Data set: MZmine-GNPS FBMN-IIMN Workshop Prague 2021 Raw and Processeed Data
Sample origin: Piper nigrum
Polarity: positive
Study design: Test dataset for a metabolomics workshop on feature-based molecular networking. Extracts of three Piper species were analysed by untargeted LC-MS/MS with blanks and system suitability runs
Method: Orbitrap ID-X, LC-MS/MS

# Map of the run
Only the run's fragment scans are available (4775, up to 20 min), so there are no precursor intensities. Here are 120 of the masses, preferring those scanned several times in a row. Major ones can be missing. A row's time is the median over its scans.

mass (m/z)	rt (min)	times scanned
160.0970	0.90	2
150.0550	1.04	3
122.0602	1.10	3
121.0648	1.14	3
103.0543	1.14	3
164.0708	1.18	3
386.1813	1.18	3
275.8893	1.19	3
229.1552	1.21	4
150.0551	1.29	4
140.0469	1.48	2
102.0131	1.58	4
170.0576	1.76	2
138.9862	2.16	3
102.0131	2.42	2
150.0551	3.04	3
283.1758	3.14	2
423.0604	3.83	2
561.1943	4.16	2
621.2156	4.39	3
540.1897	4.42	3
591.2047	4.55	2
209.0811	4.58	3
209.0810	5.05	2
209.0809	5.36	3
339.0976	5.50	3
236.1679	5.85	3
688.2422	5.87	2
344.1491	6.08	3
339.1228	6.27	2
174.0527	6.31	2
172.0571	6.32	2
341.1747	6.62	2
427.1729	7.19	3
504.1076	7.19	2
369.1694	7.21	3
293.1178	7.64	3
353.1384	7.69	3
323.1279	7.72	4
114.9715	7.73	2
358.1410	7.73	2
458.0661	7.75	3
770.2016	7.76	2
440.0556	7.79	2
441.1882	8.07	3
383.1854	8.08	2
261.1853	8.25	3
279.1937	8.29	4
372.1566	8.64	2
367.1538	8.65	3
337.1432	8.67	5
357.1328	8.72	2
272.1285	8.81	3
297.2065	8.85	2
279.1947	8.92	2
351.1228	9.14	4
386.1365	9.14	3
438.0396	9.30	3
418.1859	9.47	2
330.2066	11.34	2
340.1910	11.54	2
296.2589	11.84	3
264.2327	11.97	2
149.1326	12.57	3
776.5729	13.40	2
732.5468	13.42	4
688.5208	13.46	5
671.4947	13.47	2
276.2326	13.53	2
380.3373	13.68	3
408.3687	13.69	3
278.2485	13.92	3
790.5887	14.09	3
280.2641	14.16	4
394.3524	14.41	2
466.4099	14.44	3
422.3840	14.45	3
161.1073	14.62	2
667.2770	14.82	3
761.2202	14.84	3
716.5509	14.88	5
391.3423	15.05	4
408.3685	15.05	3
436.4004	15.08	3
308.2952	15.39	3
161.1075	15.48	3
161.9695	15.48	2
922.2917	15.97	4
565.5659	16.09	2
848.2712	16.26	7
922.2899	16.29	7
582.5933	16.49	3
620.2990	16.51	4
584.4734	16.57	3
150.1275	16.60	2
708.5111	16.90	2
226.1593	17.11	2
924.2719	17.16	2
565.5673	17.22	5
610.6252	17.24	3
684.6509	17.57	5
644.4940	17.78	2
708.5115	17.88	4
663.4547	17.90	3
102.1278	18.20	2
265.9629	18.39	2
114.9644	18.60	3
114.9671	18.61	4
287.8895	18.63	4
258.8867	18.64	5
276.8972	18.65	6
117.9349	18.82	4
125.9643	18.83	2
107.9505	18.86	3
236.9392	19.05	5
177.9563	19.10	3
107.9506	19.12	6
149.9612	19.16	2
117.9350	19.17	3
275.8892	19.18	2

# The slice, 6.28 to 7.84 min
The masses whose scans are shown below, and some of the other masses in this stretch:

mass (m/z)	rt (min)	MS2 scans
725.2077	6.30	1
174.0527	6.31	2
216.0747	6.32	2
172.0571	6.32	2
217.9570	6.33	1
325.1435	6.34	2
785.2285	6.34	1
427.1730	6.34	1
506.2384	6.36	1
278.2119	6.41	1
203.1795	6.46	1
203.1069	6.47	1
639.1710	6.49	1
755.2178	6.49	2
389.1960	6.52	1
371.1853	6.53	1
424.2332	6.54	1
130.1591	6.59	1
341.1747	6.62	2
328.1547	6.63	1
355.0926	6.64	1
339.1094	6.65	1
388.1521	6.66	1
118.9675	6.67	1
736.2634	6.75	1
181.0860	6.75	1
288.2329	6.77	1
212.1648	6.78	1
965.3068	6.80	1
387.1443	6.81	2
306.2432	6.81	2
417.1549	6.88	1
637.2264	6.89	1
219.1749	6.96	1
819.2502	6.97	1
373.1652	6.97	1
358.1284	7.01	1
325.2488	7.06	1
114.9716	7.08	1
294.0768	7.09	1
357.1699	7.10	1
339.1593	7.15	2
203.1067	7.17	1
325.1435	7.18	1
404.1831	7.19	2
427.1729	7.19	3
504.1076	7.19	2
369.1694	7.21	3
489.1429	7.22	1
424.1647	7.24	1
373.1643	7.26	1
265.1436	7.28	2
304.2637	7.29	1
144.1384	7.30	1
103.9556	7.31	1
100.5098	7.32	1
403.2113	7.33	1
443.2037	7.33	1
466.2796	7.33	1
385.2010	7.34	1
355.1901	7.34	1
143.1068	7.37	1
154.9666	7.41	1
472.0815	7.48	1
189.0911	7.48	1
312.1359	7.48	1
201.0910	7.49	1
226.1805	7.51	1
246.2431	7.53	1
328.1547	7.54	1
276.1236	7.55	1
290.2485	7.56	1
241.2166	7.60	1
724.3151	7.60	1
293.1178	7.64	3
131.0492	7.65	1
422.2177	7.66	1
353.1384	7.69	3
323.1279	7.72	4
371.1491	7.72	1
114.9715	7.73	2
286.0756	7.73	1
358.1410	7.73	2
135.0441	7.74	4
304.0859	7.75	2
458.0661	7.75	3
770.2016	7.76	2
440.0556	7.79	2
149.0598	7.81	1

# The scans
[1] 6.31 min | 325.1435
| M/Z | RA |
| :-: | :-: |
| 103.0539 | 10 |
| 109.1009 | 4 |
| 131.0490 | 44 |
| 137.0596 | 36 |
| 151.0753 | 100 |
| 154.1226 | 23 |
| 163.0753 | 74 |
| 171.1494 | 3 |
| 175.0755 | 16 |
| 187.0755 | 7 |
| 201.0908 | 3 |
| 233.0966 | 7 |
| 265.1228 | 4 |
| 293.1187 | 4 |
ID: Ion formula C20H21O4+; adduct and structure open. Estimated probability 1.00.
Fragment ions: 187.0755 = C12H11O2+ (C8H10O2 lost); 175.0755 = C11H11O2+ (C9H10O2 lost); 163.0753 = C10H11O2+ (C10H10O2 lost); 151.0753 = C9H11O2+ (C11H10O2 lost); 137.0596 = C8H9O2+ (C12H12O2 lost); 131.0490 = C9H7O+ (C11H14O3 lost); 103.0539 = C8H7+

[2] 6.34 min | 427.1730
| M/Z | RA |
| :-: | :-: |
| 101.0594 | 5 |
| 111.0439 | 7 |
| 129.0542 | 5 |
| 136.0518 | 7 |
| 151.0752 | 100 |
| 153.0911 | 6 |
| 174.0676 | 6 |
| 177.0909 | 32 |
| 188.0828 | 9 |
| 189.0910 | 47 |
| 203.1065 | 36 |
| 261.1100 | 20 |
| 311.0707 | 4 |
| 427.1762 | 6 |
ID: Tentative composition C22H28NaO7+. This ion alone may not settle the call. Estimated probability 0.63.
Fragment ions: 427.1762 = C22H28NaO7+ precursor; 261.1100 = C13H18NaO4+ (C9H10O3 lost); 203.1065 = C13H15O2+; 189.0910 = C12H13O2+; 177.0909 = C11H13O2+; 153.0911 = C9H13O2+; 151.0752 = C9H11O2+; 129.0542 = C6H9O3+; 111.0439 = C6H7O2+; 101.0594 = C5H9O2+

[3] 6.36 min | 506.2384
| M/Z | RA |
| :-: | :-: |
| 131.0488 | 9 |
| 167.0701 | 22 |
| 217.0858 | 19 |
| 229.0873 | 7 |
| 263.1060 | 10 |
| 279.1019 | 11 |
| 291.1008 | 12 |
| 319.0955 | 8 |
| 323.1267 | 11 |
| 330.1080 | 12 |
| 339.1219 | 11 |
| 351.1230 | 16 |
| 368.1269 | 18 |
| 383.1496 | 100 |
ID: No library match. No confident formula. By mass alone: 167.0701 C9H11O3+.

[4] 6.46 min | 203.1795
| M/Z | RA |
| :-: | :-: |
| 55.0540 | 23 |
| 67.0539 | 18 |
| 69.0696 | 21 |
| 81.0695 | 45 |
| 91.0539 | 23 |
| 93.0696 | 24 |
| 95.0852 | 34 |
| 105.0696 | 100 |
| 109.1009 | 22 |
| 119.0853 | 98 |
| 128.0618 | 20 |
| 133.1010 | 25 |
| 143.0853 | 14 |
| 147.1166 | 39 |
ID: Ion formula C15H23+; adduct and structure open. Estimated probability 1.00.
Fragment ions: 147.1166 = C11H15+ (C4H8 lost); 133.1010 = C10H13+ (C5H10 lost); 119.0853 = C9H11+ (C6H12 lost); 109.1009 = C8H13+ (C7H10 lost); 105.0696 = C8H9+ (C7H14 lost); 95.0852 = C7H11+ (C8H12 lost); 93.0696 = C7H9+ (C8H14 lost); 91.0539 = C7H7+ (C8H16 lost); 81.0695 = C6H9+ (C9H14 lost); 69.0696 = C5H9+ (C10H14 lost); 67.0539 = C5H7+ (C10H16 lost); 55.0540 = C4H7+ (C11H16 lost)

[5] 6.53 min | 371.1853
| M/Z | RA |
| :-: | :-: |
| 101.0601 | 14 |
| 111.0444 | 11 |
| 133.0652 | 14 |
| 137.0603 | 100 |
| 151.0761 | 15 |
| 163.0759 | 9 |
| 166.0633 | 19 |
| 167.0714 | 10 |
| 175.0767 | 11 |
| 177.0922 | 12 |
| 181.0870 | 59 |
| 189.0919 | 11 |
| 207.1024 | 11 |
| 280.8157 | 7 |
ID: Tentative composition C22H27O5+. Possibly formed in the source.

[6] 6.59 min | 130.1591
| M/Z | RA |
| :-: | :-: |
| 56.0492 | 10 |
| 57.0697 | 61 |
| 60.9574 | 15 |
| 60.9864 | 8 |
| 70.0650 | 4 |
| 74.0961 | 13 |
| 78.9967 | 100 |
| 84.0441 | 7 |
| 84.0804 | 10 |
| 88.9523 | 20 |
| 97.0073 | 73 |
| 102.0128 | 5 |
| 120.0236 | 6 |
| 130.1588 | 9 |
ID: Tentative composition C8H20N+. Much of the strong signal is not assigned to this ion.

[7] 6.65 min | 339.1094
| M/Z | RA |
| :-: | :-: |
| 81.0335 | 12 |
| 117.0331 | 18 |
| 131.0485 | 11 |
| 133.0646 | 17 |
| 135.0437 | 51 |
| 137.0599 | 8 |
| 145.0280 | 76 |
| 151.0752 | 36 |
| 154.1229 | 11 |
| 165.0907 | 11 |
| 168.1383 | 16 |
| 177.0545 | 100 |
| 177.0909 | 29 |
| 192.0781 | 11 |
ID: Tentative composition C17H15N4O4+. Estimated probability 0.74.
Fragment ions: 192.0781 = C11H12O3+•; 177.0545 = C10H9O3+ (C7H6N4O lost); 151.0752 = C9H11O2+ (C8H4N4O2 lost); 145.0280 = C9H5O2+ (C8H10N4O2 lost); 137.0599 = C8H9O2+; 135.0437 = C8H7O2+; 133.0646 = C9H9O+; 131.0485 = C9H7O+; 117.0331 = C8H5O+; 81.0335 = C5H5O+

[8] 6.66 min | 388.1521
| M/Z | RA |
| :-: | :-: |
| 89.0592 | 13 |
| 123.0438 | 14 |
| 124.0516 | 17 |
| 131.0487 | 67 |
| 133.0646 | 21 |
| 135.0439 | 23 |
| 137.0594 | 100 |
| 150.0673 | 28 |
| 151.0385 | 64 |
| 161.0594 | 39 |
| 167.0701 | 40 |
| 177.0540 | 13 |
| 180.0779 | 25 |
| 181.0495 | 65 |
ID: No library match. Tentative formulas, best first: C17H27NO7P+ 0.10. By mass alone: 167.0701 C9H11O3+, 123.0438 C7H7O2+, 89.0592 C4H9O2+.

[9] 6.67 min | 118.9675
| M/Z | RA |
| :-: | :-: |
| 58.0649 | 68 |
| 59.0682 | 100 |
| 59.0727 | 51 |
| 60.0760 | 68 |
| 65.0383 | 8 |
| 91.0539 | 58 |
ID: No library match. No confident formula.

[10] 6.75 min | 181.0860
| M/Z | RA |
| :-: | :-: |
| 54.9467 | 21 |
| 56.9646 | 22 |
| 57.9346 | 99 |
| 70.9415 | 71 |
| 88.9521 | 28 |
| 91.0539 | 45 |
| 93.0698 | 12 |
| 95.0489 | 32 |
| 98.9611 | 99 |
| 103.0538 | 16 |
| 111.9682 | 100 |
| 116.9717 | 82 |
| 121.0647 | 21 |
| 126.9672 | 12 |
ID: Tentative composition C10H13O3+. This spectrum alone may not be enough to confirm it. Much of the strong signal is not assigned to this ion.

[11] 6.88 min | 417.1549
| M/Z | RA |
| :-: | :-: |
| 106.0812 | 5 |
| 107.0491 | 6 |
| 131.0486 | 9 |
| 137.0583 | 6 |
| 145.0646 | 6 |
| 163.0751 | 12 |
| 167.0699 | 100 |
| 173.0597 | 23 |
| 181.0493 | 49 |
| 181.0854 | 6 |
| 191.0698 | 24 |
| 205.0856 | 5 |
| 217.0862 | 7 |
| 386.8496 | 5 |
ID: [M+H-H2O]+ of C22H26O9; best candidate, uncertain: Ciwujiatone, COc1cc(C(=O)C2COC(c3cc(OC)c(O)c(OC)c3)C2CO)cc(OC)c1O. Estimated probability 0.56. Class: Furanoid lignans.
Fragment ions: 217.0862 = C13H13O3+; 205.0856 = C12H13O3+; 191.0698 = C11H11O3+; 181.0854 = C10H13O3+; 181.0493 = C9H9O4+; 173.0597 = C11H9O2+; 167.0699 = C9H11O3+; 163.0751 = C10H11O2+; 145.0646 = C10H9O+; 137.0583 = C8H9O2+; 131.0486 = C9H7O+; 107.0491 = C7H7O+
Structure candidates for C22H26O9 [M+H-H2O]+, most likely first: Ciwujiatone, COc1cc(C(=O)C2COC(c3cc(OC)c(O)c(OC)c3)C2CO)cc(OC)c1O 0.56; COc1cc(C2OCC3C2COC3(O)c2cc(OC)c(O)c(OC)c2)cc(OC)c1O (in silico) 0.03; other 0.41

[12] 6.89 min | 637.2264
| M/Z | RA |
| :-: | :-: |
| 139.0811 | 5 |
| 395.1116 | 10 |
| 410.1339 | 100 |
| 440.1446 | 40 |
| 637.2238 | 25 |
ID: Tentatively buddlenol C, COc1cc(C(O)C(CO)Oc2c(OC)cc(C3OCC4C(c5cc(OC)c(O)c(OC)c5)OCC34)cc2OC)ccc1O or a related isomer (C32H38O12, [M+Na]+). Estimated probability 0.52. Class: Furanoid lignans.
Fragment ions: 637.2238 = C32H38NaO12+ precursor; 395.1116 = C22H19O7+
Structure candidates for C32H38O12 [M+Na]+, most likely first: buddlenol C, COc1cc(C(O)C(CO)Oc2c(OC)cc(C3OCC4C(c5cc(OC)c(O)c(OC)c5)OCC34)cc2OC)ccc1O 0.22; other 0.78

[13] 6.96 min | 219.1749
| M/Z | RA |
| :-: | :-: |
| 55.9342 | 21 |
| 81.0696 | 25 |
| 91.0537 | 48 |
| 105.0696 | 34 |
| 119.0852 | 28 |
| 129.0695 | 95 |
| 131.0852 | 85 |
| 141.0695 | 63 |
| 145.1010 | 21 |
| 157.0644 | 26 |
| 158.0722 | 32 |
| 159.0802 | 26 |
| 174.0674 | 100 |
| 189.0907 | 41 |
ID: Ion formula C15H23O+; adduct and structure open. Much of the strong signal is not assigned to this ion.

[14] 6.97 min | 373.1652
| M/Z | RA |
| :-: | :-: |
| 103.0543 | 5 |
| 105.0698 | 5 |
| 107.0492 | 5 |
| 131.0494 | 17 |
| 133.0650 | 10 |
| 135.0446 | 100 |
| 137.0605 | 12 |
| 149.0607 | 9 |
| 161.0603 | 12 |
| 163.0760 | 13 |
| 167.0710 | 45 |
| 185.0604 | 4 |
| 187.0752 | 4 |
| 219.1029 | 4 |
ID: Tentative composition C21H25O6+. This ion alone may not settle the call. Estimated probability 0.83.
Fragment ions: 187.0752 = C12H11O2+ (C9H14O4 lost); 135.0446 = C8H7O2+; 133.0650 = C9H9O+; 131.0494 = C9H7O+; 107.0492 = C7H7O+; 105.0698 = C8H9+; 103.0543 = C8H7+

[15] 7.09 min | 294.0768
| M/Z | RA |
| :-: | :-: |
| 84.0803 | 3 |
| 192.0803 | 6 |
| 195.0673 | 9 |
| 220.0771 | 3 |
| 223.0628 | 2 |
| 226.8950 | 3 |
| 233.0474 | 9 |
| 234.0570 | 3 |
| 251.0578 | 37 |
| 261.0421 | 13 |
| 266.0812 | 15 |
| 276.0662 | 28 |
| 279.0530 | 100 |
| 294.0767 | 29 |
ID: C17H12NO4+; most likely C17H11NO4 as [M+H]+. No structure assigned.

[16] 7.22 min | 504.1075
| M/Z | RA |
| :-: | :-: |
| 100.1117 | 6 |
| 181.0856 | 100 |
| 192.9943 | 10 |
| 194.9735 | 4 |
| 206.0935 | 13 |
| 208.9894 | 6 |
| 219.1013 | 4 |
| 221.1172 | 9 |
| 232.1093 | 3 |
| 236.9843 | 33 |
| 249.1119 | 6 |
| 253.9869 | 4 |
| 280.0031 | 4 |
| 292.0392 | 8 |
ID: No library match. Tentative formulas, best first: C22H22N3O9S+ 0.27. By mass alone: 100.1117 C6H14N+.

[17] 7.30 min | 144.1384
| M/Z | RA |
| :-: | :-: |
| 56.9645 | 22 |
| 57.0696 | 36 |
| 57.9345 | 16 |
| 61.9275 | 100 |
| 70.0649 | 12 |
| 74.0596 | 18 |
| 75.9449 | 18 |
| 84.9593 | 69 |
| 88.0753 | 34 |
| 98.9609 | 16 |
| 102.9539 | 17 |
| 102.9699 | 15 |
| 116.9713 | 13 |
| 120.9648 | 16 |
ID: C8H18NO+; most likely C8H17NO as [M+H]+. No structure assigned. Much of the strong signal is not assigned to this ion.

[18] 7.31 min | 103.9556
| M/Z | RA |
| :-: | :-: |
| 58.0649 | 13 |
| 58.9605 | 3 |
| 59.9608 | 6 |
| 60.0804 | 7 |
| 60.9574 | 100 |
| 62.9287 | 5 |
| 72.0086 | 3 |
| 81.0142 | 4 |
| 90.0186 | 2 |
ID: Likely inorganic or metal-containing ion. Estimated probability 0.80.

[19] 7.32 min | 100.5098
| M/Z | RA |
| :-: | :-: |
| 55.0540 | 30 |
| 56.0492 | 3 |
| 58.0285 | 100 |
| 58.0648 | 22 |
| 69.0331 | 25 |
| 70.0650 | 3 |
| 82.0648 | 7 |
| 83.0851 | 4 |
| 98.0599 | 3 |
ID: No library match. No confident formula.

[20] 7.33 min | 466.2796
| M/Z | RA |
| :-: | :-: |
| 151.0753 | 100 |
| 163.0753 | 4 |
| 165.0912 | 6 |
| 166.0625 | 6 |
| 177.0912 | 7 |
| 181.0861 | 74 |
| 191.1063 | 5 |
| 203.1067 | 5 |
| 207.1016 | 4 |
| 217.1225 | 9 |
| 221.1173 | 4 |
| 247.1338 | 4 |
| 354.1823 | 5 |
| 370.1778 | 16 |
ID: [M+NH4]+ of C25H36O7; best candidate, uncertain: COCC(Cc1ccc(OC)c(OC)c1)C(COC)Cc1cc(OC)c(OC)c(OC)c1. Estimated probability 0.67. Class: Dibenzylbutane lignans.
Fragment ions: 370.1778 = C22H26O5+•; 221.1173 = C13H17O3+; 217.1225 = C14H17O2+; 203.1067 = C13H15O2+; 191.1063 = C12H15O2+; 181.0861 = C10H13O3+; 177.0912 = C11H13O2+; 165.0912 = C10H13O2+; 151.0753 = C9H11O2+
Structure candidates for C25H36O7 [M+NH4]+, most likely first: COCC(Cc1ccc(OC)c(OC)c1)C(COC)Cc1cc(OC)c(OC)c(OC)c1 0.67; other 0.33

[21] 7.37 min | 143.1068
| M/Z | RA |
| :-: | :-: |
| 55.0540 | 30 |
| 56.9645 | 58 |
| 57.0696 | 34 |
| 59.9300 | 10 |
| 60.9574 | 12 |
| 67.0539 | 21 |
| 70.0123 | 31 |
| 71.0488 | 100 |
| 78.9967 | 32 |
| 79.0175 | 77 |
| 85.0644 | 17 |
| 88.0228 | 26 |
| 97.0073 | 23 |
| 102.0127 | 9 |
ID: Tentative composition C8H15O2+. This spectrum alone may not be enough to confirm it. Much of the strong signal is not assigned to this ion.

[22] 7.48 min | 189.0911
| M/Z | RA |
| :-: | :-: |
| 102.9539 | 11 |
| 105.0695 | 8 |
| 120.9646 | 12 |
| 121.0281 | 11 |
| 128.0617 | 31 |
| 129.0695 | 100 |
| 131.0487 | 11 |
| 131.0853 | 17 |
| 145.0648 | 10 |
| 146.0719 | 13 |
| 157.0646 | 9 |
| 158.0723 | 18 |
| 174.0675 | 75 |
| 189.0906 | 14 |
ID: Ion formula C12H13O2+; adduct and structure open. Estimated probability 1.00.
Fragment ions: 189.0906 = C12H13O2+ precursor; 174.0675 = C11H10O2+•; 158.0723 = C11H10O+•; 157.0646 = C11H9O+ (CH4O lost); 146.0719 = C10H10O+•; 145.0648 = C10H9O+ (C2H4O lost); 131.0853 = C10H11+ (C2H2O2 lost); 131.0487 = C9H7O+ (C3H6O lost); 129.0695 = C10H9+ (C2H4O2 lost); 128.0617 = C10H8+•; 121.0281 = C7H5O2+ (C5H8 lost); 105.0695 = C8H9+ (C4H4O2 lost)

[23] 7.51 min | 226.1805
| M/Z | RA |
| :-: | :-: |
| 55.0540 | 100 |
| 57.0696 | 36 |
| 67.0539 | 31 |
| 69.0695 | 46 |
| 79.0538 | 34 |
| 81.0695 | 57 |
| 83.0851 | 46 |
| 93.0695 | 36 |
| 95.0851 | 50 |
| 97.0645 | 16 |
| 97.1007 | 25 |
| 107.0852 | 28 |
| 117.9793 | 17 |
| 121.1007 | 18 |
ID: Ion formula C13H24NO2+; adduct and structure open. Estimated probability 1.00.
Fragment ions: 121.1007 = C9H13+ (C4H11NO2 lost); 107.0852 = C8H11+ (C5H13NO2 lost); 97.1007 = C7H13+ (C6H11NO2 lost); 97.0645 = C6H9O+ (C7H15NO lost); 95.0851 = C7H11+ (C6H13NO2 lost); 93.0695 = C7H9+ (C6H15NO2 lost); 83.0851 = C6H11+ (C7H13NO2 lost); 81.0695 = C6H9+ (C7H15NO2 lost); 79.0538 = C6H7+ (C7H17NO2 lost); 69.0695 = C5H9+ (C8H15NO2 lost); 67.0539 = C5H7+ (C8H17NO2 lost); 57.0696 = C4H9+ (C9H15NO2 lost); 55.0540 = C4H7+ (C9H17NO2 lost)

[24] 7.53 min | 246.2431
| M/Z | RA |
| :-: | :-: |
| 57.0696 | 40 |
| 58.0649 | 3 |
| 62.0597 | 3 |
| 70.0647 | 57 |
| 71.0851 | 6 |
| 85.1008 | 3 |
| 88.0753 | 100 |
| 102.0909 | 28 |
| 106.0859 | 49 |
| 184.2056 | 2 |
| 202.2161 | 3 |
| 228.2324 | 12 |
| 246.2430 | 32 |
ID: Ion formula C14H32NO2+; adduct and structure open. Estimated probability 1.00.
Fragment ions: 246.2430 = C14H32NO2+ precursor; 228.2324 = C14H30NO+ (H2O lost); 71.0851 = C5H11+ (C9H21NO2 lost); 57.0696 = C4H9+ (C10H23NO2 lost)

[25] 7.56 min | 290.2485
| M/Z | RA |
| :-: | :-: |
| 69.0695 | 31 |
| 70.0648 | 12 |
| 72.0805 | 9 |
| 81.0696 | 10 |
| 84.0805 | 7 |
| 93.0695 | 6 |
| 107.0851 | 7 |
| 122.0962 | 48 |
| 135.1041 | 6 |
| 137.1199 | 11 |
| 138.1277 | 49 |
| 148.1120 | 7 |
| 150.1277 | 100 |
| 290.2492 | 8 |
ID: Tentative composition C19H32NO+. Estimated probability 0.69.
Fragment ions: 290.2492 = C19H32NO+ precursor; 150.1277 = C10H16N+ (C9H16O lost); 148.1120 = C10H14N+ (C9H18O lost); 138.1277 = C9H16N+ (C10H16O lost); 122.0962 = C8H12N+ (C11H20O lost); 107.0851 = C8H11+ (C11H21NO lost); 93.0695 = C7H9+ (C12H23NO lost); 84.0805 = C5H10N+; 81.0696 = C6H9+; 72.0805 = C4H10N+; 70.0648 = C4H8N+; 69.0695 = C5H9+

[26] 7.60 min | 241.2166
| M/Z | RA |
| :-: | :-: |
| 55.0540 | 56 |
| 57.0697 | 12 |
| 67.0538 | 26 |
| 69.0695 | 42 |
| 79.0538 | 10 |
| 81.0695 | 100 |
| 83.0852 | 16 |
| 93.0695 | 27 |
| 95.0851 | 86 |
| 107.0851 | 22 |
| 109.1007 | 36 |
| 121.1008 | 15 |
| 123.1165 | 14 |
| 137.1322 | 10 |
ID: Ion formula C15H29O2+; adduct and structure open. Estimated probability 0.99.
Fragment ions: 137.1322 = C10H17+ (C5H12O2 lost); 123.1165 = C9H15+ (C6H14O2 lost); 121.1008 = C9H13+; 109.1007 = C8H13+ (C7H16O2 lost); 107.0851 = C8H11+; 95.0851 = C7H11+ (C8H18O2 lost); 93.0695 = C7H9+; 83.0852 = C6H11+ (C9H18O2 lost); 81.0695 = C6H9+ (C9H20O2 lost); 79.0538 = C6H7+; 69.0695 = C5H9+ (C10H20O2 lost); 67.0538 = C5H7+ (C10H22O2 lost); 57.0697 = C4H9+ (C11H20O2 lost); 55.0540 = C4H7+ (C11H22O2 lost)

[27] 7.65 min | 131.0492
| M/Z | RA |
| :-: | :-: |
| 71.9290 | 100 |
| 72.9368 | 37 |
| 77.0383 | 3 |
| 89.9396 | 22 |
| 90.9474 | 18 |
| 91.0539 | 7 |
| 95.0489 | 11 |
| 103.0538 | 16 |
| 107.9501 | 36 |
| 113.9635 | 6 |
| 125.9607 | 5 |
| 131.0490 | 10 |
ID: Ion formula C9H7O+; adduct and structure open. Much of the strong signal is not assigned to this ion.

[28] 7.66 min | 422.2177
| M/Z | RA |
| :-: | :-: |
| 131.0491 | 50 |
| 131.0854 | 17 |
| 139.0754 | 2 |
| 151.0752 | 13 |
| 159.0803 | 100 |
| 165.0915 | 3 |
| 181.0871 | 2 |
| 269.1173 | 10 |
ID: Tentative composition C22H32NO7+. Estimated probability 0.71.
Fragment ions: 159.0803 = C11H11O+; 151.0752 = C9H11O2+; 131.0854 = C10H11+; 131.0491 = C9H7O+

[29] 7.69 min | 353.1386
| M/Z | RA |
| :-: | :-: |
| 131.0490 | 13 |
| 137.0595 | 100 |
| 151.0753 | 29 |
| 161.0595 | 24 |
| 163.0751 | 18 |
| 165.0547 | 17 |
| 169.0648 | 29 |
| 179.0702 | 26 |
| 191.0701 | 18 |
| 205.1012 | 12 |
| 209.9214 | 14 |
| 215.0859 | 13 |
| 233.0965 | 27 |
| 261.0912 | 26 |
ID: Tentative composition C21H21O5+. Estimated probability 0.70.
Fragment ions: 261.0912 = C18H13O2+ (C3H8O3 lost); 205.1012 = C16H13+ (C5H8O5 lost); 191.0701 = C11H11O3+ (C10H10O2 lost); 179.0702 = C10H11O3+ (C11H10O2 lost); 169.0648 = C12H9O+ (C9H12O4 lost); 165.0547 = C9H9O3+ (C12H12O2 lost); 163.0751 = C10H11O2+ (C11H10O3 lost); 161.0595 = C10H9O2+ (C11H12O3 lost); 151.0753 = C9H11O2+; 137.0595 = C8H9O2+; 131.0490 = C9H7O+

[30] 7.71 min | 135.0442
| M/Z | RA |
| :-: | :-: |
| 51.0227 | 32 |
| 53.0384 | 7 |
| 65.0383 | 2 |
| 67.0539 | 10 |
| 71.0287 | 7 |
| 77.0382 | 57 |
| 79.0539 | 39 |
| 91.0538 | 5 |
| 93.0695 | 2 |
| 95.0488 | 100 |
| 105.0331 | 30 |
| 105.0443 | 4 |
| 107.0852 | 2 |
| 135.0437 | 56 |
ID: Ion formula C8H7O2+; adduct and structure open. Estimated probability 1.00.
Fragment ions: 135.0437 = C8H7O2+ precursor; 105.0331 = C7H5O+ (CH2O lost); 91.0538 = C7H7+ (CO2 lost); 79.0539 = C6H7+ (C2O2 lost); 77.0382 = C6H5+ (C2H2O2 lost); 53.0384 = C4H5+ (C4H2O2 lost); 51.0227 = C4H3+ (C4H4O2 lost)

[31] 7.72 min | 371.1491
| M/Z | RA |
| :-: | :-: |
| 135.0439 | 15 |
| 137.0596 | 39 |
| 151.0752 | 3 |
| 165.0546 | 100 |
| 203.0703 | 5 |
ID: C21H23O6+; most likely C21H22O6 as [M+H]+. No structure assigned. Estimated probability 0.71.
Fragment ions: 203.0703 = C12H11O3+ (C9H12O3 lost); 165.0546 = C9H9O3+; 137.0596 = C8H9O2+; 135.0439 = C8H7O2+

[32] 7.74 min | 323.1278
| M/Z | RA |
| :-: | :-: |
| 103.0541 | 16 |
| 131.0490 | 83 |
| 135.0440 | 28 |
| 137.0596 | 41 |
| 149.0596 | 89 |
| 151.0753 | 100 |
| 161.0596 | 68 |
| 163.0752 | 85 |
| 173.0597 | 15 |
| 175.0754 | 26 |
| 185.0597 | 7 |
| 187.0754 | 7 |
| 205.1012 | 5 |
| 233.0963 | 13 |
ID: Ion formula C20H19O4+; adduct and structure open. Estimated probability 1.00.
Fragment ions: 233.0963 = C17H13O+ (C3H6O3 lost); 205.1012 = C16H13+ (C4H6O4 lost); 187.0754 = C12H11O2+ (C8H8O2 lost); 185.0597 = C12H9O2+ (C8H10O2 lost); 175.0754 = C11H11O2+ (C9H8O2 lost); 173.0597 = C11H9O2+ (C9H10O2 lost); 163.0752 = C10H11O2+ (C10H8O2 lost); 161.0596 = C10H9O2+ (C10H10O2 lost); 151.0753 = C9H11O2+ (C11H8O2 lost); 149.0596 = C9H9O2+ (C11H10O2 lost); 137.0596 = C8H9O2+ (C12H10O2 lost); 135.0440 = C8H7O2+ (C12H12O2 lost); 131.0490 = C9H7O+ (C11H12O3 lost); 103.0541 = C8H7+

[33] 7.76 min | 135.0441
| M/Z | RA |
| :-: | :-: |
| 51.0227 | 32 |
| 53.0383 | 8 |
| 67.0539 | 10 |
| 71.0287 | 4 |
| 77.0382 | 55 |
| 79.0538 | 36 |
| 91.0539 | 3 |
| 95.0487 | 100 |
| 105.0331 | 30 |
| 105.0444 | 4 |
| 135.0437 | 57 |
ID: Ion formula C8H7O2+; adduct and structure open. Estimated probability 1.00.
Fragment ions: 135.0437 = C8H7O2+ precursor; 105.0331 = C7H5O+ (CH2O lost); 79.0538 = C6H7+ (C2O2 lost); 77.0382 = C6H5+ (C2H2O2 lost); 53.0383 = C4H5+ (C4H2O2 lost); 51.0227 = C4H3+ (C4H4O2 lost)

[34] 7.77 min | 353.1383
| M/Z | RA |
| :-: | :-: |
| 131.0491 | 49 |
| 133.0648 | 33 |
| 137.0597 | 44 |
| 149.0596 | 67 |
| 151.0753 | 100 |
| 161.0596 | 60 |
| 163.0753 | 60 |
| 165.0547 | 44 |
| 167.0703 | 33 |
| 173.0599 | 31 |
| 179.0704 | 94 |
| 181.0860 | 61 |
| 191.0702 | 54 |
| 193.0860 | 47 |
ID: Ion formula C21H21O5+; adduct and structure open. Estimated probability 0.98.
Fragment ions: 193.0860 = C11H13O3+ (C10H8O2 lost); 191.0702 = C11H11O3+ (C10H10O2 lost); 181.0860 = C10H13O3+ (C11H8O2 lost); 179.0704 = C10H11O3+ (C11H10O2 lost); 173.0599 = C11H9O2+ (C10H12O3 lost); 167.0703 = C9H11O3+ (C12H10O2 lost); 165.0547 = C9H9O3+ (C12H12O2 lost); 163.0753 = C10H11O2+ (C11H10O3 lost); 161.0596 = C10H9O2+ (C11H12O3 lost); 151.0753 = C9H11O2+; 149.0596 = C9H9O2+; 137.0597 = C8H9O2+; 133.0648 = C9H9O+; 131.0491 = C9H7O+

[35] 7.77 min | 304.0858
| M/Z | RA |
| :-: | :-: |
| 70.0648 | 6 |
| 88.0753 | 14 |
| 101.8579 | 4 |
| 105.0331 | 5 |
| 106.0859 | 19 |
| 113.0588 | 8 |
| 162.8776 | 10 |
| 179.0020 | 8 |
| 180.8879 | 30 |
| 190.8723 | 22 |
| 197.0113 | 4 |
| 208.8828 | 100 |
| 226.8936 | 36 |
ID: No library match. No confident formula. By mass alone: 106.0859 C4H12NO2+, 88.0753 C4H10NO+, 70.0648 C4H8N+.

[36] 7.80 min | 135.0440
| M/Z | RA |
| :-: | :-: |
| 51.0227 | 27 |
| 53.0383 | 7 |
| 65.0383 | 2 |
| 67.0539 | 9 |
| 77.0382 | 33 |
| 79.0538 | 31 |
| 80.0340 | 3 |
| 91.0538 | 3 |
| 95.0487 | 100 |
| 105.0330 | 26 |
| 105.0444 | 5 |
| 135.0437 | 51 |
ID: Ion formula C8H7O2+; adduct and structure open. Estimated probability 1.00.
Fragment ions: 135.0437 = C8H7O2+ precursor; 105.0330 = C7H5O+ (CH2O lost); 79.0538 = C6H7+ (C2O2 lost); 77.0382 = C6H5+ (C2H2O2 lost); 53.0383 = C4H5+ (C4H2O2 lost); 51.0227 = C4H3+ (C4H4O2 lost)

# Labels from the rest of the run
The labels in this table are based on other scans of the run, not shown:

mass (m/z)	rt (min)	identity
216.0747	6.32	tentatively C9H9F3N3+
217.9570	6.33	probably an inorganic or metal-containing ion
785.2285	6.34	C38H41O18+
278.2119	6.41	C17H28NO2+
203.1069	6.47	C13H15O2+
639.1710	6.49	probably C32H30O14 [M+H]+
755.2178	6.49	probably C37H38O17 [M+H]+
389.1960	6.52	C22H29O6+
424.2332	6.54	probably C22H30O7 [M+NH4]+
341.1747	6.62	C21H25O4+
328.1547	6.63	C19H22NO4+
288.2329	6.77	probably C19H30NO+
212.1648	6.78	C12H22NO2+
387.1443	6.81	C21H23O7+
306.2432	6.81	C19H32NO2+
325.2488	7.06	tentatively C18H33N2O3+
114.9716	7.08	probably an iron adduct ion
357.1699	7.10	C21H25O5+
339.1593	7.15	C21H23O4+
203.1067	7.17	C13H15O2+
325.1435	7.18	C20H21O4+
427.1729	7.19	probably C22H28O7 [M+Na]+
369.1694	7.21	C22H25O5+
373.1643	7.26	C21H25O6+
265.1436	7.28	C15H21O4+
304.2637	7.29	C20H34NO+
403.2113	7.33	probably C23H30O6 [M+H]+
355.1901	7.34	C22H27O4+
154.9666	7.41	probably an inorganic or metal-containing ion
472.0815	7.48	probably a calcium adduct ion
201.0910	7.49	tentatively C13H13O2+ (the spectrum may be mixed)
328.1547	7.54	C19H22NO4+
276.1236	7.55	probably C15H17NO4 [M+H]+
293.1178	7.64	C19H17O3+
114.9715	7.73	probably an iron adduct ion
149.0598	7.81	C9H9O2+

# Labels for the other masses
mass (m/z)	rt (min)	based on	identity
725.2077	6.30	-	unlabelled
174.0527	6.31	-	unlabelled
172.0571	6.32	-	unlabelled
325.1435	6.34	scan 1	C20H21O4+
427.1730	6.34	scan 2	tentatively C22H28NaO7+
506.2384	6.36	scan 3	unlabelled
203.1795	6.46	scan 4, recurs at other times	C15H23+ (perhaps background, or a peak's tail)
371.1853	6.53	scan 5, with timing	probably [M+H-2H2O]+ of the molecule that gives 424.2332 (C22H30O7)
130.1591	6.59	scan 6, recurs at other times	tentatively C8H20N+ (the spectrum may be mixed) (perhaps background, or a peak's tail)
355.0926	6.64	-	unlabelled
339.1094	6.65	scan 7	tentatively C17H15N4O4+
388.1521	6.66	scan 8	unlabelled
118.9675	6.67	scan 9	unlabelled
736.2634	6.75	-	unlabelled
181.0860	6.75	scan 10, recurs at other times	tentatively C10H13O3+ (the spectrum may be mixed) (perhaps background, or a peak's tail)
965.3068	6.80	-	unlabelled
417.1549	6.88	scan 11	tentatively Ciwujiatone, C22H26O9 [M+H-H2O]+
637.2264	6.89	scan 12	tentatively buddlenol C or an isomer, C32H38O12 [M+Na]+
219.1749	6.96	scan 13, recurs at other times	probably C15H23O+ (the spectrum may be mixed) (perhaps background, or a peak's tail)
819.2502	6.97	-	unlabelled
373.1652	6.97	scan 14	tentatively C21H25O6+
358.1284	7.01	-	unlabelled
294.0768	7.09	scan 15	probably C17H11NO4 [M+H]+
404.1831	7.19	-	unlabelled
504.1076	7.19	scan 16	unlabelled
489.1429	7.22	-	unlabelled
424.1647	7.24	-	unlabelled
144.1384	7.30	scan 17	probably C8H17NO [M+H]+ (the spectrum may be mixed)
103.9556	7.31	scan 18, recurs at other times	probably an inorganic or metal-containing ion (perhaps background, or a peak's tail)
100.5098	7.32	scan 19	unlabelled
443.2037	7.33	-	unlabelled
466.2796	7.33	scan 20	tentatively COCC(Cc1ccc(OC)c(OC)c1)C(COC)Cc1cc(OC)c(OC)c(OC)c1, C25H36O7 [M+NH4]+
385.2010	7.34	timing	probably [M+H-H2O]+ of the molecule that gives 403.2113 (C23H30O6)
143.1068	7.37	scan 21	tentatively C8H15O2+ (the spectrum may be mixed)
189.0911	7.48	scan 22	C12H13O2+
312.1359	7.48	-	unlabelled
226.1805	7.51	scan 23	C13H24NO2+
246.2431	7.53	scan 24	C14H32NO2+
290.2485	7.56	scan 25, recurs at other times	tentatively C19H32NO+ (perhaps background, or a peak's tail)
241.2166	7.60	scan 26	C15H29O2+
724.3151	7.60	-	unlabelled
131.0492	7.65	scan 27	probably C9H7O+ (the spectrum may be mixed)
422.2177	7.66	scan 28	tentatively C22H32NO7+
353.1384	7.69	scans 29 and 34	tentatively C21H21O5+
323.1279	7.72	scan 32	C20H19O4+
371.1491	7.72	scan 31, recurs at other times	probably C21H22O6 [M+H]+ (perhaps background, or a peak's tail)
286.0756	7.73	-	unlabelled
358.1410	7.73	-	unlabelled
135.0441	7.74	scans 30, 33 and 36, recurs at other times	C8H7O2+ (perhaps background, or a peak's tail)
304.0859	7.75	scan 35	unlabelled
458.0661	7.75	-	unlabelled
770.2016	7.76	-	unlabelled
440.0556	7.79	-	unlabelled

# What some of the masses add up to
- At 6.54 min, 2 masses probably come from one molecule, C22H30O7: 424.2332 [M+NH4]+ and 371.1853 [M+H-2H2O]+.
- At 7.33 min, 2 masses probably come from one molecule, C23H30O6: 403.2113 [M+H]+ and 385.2010 [M+H-H2O]+.